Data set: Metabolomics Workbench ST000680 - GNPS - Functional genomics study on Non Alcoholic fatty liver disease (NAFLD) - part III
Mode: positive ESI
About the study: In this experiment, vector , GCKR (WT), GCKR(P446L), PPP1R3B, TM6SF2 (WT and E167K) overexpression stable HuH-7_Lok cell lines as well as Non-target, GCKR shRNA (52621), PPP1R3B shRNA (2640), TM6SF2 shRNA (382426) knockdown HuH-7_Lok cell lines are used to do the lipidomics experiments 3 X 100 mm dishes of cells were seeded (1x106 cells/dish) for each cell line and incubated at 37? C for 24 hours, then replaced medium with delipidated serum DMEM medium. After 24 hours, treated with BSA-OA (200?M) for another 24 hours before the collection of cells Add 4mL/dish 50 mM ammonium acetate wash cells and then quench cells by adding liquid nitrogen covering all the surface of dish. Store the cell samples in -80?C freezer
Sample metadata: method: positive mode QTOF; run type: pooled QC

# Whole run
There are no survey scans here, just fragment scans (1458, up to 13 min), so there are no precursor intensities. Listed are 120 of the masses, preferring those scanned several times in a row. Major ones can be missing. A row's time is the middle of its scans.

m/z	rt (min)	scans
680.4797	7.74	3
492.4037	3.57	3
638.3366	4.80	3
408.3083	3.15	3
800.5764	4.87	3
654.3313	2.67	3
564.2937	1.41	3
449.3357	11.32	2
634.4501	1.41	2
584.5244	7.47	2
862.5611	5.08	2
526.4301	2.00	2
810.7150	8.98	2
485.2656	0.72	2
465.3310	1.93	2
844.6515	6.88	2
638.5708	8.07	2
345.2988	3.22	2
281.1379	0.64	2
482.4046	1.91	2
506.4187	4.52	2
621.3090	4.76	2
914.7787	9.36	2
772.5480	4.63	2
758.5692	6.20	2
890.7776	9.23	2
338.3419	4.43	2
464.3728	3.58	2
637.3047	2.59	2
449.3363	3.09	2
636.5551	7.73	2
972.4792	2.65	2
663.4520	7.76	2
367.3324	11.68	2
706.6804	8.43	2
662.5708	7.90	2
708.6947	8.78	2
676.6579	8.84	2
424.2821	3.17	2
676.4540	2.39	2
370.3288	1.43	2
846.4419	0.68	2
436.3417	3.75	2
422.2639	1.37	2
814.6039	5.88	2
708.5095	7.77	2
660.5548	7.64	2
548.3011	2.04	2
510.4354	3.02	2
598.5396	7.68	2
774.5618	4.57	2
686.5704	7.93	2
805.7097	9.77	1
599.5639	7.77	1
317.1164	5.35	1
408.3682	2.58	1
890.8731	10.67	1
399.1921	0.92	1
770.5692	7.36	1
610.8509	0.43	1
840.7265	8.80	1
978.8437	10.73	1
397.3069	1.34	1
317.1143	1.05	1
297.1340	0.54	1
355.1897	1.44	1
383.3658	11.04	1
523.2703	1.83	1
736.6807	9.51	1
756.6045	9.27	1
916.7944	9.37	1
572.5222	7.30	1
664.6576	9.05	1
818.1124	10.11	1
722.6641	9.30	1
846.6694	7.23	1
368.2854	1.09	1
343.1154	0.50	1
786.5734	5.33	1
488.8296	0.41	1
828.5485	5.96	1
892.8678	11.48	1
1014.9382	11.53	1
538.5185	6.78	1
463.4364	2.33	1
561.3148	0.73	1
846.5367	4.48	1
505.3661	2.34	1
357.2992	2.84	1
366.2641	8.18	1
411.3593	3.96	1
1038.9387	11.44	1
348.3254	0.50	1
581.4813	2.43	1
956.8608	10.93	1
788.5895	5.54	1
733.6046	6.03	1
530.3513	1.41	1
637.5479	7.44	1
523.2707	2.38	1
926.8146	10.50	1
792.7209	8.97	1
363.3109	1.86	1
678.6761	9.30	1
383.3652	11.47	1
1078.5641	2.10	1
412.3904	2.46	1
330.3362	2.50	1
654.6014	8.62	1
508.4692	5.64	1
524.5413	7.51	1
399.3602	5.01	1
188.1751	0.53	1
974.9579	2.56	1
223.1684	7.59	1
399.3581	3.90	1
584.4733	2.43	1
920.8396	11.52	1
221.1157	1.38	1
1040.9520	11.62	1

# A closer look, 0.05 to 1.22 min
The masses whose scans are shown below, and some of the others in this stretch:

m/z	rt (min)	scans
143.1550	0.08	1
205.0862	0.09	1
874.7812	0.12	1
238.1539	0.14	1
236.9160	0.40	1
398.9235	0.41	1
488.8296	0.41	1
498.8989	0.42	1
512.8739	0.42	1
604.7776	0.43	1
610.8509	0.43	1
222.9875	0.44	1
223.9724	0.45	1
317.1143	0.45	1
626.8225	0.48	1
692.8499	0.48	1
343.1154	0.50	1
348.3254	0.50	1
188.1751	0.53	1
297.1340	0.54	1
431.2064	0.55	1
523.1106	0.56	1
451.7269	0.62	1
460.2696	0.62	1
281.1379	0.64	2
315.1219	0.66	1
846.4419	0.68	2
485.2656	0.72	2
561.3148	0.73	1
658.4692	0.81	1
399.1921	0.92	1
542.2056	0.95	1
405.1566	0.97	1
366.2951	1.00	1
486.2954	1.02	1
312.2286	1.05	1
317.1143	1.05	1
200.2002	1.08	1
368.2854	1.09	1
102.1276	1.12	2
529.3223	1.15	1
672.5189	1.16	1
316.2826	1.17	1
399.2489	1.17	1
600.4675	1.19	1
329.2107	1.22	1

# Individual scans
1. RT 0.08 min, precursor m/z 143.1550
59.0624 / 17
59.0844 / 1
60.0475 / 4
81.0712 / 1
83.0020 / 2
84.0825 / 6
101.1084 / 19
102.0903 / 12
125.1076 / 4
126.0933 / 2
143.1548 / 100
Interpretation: Precursor loses C3H6 to 101.1084, C3H9N to 84.0825. No formula scored well. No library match.

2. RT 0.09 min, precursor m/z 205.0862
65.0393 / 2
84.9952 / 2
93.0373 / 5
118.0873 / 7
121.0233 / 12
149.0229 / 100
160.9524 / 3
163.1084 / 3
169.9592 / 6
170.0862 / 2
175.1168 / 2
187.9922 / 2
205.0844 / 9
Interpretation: Likely Monobutyl phthalate, CCCCOC(=O)c1ccccc1C(=O)O (C12H14O4, [M+H-H2O]+). A better scan would help confirm this. Estimated probability 0.72.
Structure candidates for C12H14O4 [M+H-H2O]+, most likely first:
- Monobutyl phthalate, CCCCOC(=O)c1ccccc1C(=O)O, p=0.72
- other, p=0.28
Annotated peaks:
- 149.0229: C8H5O3+ (piece *C(=O)c1ccccc1C(=O)O)
- 205.0844: precursor

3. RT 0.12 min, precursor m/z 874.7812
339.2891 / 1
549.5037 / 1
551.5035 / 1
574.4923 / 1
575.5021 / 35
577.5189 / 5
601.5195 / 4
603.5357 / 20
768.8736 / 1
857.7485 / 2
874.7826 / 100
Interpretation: triacylglycerol; TG 52:3; C55H100O6; [M+NH4]+.
Annotated peaks:
- 575.5021: C37H67O4+
- 577.5189: C37H69O4+
- 601.5195: C39H69O4+
- 603.5357: C39H71O4+
- 874.7826: precursor

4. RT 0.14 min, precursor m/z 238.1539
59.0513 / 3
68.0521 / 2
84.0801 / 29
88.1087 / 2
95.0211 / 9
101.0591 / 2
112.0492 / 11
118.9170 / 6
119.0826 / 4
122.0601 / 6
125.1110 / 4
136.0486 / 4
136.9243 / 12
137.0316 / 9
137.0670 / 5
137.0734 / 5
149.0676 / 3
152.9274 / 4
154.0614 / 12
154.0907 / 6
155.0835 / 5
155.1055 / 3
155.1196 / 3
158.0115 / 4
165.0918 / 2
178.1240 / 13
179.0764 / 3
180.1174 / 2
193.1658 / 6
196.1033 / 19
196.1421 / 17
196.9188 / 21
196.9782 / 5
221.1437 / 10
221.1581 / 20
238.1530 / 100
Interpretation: Low-mass fragments fit 165.0918 C10H13O2+, 122.0601 C7H8NO+, 84.0801 C5H10N+. Often a marker: 84.0801 (lysine or pipecolate immonium); isomers are possible. No formula scored well. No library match.

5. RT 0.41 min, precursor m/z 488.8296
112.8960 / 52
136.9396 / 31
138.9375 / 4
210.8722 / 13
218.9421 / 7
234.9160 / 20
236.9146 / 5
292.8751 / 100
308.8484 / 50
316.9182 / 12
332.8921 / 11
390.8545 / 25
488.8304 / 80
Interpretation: Likely inorganic or metal-containing ion. Estimated probability 0.80.

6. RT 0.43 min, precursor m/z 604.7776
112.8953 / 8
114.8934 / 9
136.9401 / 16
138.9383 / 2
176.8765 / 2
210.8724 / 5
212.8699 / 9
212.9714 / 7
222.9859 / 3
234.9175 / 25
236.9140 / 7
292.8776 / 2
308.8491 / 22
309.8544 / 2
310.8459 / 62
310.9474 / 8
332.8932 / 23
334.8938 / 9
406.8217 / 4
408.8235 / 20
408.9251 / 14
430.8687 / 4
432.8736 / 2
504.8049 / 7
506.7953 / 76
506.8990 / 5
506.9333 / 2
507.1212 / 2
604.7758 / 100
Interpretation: Likely inorganic or metal-containing ion. Estimated probability 0.80.

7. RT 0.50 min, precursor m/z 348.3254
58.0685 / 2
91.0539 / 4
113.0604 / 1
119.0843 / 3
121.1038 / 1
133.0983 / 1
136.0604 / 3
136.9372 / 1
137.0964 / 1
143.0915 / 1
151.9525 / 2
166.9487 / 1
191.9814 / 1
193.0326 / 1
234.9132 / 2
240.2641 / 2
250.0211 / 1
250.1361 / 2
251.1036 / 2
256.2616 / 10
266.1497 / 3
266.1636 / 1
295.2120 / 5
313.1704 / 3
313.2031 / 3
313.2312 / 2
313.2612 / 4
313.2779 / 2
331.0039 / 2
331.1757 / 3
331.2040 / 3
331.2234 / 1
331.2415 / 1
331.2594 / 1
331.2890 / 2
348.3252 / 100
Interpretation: Low-mass fragments fit 137.0964 C9H13O+, 113.0604 C6H9O2+, 91.0539 C7H7+. Often a marker: 91.0539 (benzyl or tropylium); isomers are possible. No formula scored well. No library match.

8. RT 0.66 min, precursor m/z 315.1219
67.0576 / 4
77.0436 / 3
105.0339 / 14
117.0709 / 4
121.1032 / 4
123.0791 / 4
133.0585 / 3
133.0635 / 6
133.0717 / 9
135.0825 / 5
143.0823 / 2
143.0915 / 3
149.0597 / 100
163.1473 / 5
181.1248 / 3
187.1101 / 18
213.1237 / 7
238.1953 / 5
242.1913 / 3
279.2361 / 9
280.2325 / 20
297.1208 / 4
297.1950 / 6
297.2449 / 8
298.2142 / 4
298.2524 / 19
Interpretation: Tentatively Diethylene glycol dibenzoate, O=C(OCCOCCOC(=O)c1ccccc1)c1ccccc1 (C18H18O5, [M+H]+). Estimated probability 0.53.
Structure candidates for C18H18O5 [M+H]+, most likely first:
- Diethylene glycol dibenzoate, O=C(OCCOCCOC(=O)c1ccccc1)c1ccccc1, p=0.53
- other, p=0.47
Annotated peaks:
- 105.0339: C7H5O+
- 149.0597: C9H9O2+

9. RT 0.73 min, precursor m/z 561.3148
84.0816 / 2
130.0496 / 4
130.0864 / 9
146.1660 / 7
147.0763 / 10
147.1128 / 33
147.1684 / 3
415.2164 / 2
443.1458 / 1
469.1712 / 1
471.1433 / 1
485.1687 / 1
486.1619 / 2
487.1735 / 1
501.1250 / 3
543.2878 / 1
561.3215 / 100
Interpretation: Low-mass fragments fit 147.1128 C6H15N2O2+, 147.0763 C5H11N2O3+, 146.1660 C7H20N3+, 130.0864 C6H12NO2+, 130.0496 C5H8NO3+, 84.0816 C5H10N+. No formula scored well. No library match.

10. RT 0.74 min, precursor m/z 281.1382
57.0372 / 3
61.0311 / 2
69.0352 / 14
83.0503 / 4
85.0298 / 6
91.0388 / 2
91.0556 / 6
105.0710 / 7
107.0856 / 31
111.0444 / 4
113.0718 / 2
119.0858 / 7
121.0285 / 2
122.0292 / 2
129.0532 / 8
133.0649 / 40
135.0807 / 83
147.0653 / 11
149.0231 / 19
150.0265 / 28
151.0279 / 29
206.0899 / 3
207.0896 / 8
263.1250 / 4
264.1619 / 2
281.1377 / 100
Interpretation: Composition C15H21O5+; not identified further. A better scan would help confirm this. Estimated probability 0.96.
Annotated peaks:
- 107.0856: C8H11+
- 111.0444: C6H7O2+
- 119.0858: C9H11+
- 133.0649: C9H9O+
- 135.0807: C9H11O+
- 147.0653: C6H11O4+
- 149.0231: C8H5O3+
- 281.1377: precursor

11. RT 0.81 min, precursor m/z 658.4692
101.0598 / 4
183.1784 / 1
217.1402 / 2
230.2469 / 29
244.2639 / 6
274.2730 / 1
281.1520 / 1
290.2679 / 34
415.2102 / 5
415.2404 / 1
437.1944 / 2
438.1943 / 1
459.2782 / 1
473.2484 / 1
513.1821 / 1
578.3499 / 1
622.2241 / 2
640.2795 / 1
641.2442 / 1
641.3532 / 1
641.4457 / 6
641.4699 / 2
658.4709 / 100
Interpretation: Precursor loses NH3 to 641.4457. Low-mass fragments fit 101.0598 C5H9O2+. Ranked ion formulas (unconfirmed): C32H68NO12+, score 0.13. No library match.

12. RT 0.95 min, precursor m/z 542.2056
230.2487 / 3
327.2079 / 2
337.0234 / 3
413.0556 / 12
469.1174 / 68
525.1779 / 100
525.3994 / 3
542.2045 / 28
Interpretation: Precursor loses NH3 to 525.1779. No formula scored well. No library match.

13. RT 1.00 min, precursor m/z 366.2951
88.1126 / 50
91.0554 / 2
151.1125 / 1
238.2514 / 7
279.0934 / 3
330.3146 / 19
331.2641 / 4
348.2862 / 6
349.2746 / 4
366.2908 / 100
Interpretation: Precursor loses H2O to 348.2862. Low-mass fragments fit 88.1126 C5H14N+. No formula scored well. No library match.

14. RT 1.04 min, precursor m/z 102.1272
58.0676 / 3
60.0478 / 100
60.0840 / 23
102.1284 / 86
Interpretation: Ion formula probably C6H16N+.

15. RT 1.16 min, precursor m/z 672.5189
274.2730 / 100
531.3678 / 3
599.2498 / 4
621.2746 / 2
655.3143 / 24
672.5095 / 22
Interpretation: Ranked ion formulas (unconfirmed): C41H70NO6+, score 0.33. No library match.

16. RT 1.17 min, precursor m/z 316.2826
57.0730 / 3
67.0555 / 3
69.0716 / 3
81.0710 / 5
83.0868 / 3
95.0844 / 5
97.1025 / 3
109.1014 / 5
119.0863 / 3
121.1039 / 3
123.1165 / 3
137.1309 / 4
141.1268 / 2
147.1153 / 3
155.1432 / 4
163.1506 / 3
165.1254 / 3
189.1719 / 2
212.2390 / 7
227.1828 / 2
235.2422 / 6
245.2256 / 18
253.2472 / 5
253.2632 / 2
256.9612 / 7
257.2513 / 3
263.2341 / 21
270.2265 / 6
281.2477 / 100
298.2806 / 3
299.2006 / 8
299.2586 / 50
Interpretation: Ranked ion formulas (unconfirmed): C18H38NO3+, score 0.74. Under C18H38NO3+: fragments: 299.2586 C18H35O3+, 281.2477 C18H33O2+, 245.2256 C18H29+, 235.2422 C17H31+, 155.1432 C10H19O+, 109.1014 C8H13+. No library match.

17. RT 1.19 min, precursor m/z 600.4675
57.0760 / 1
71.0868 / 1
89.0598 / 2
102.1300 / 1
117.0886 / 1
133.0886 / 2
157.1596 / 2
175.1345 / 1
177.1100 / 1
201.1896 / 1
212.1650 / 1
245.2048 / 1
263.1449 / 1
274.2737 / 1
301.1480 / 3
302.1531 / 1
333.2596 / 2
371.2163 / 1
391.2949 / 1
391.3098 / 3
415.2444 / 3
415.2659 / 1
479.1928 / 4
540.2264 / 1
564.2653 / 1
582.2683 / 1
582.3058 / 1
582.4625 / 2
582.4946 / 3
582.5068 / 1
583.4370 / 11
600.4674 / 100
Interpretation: Ion formula probably C30H66NO10+.

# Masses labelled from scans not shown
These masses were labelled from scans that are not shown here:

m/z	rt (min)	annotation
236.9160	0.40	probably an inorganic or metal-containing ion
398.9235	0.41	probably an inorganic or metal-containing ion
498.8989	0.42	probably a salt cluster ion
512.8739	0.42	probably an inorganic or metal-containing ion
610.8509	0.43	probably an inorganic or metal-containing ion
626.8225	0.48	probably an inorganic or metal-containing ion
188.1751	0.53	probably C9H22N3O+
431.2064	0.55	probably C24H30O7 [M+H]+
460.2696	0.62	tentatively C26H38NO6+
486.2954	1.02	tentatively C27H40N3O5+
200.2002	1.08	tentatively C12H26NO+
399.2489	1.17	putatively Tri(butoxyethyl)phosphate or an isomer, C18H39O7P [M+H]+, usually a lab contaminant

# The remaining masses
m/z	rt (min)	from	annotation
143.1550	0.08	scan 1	unknown
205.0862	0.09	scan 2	likely Monobutyl phthalate, C12H14O4 [M+H-H2O]+, usually a lab contaminant
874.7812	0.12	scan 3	TG 52:3, C55H100O6 [M+NH4]+
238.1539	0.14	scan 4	unknown
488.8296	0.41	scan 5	probably an inorganic or metal-containing ion
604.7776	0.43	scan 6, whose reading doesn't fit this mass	unknown
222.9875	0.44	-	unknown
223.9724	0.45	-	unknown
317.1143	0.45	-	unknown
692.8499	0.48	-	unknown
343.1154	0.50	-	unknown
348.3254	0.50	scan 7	unknown
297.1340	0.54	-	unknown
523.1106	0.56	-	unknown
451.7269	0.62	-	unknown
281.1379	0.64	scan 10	probably C15H21O5+
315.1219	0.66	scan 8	tentatively Diethylene glycol dibenzoate, C18H18O5 [M+H]+, usually a lab contaminant
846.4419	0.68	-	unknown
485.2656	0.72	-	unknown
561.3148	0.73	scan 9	unknown
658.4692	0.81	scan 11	unknown
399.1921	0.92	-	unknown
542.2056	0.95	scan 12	unknown
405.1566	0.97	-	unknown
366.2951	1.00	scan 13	unknown
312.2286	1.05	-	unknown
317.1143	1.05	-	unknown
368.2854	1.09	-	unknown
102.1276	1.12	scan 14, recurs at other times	tentatively C6H16N+ (perhaps background, or a peak's tail)
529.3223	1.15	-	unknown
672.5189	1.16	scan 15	unknown
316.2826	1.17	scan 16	unknown
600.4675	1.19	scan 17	tentatively C30H66NO10+
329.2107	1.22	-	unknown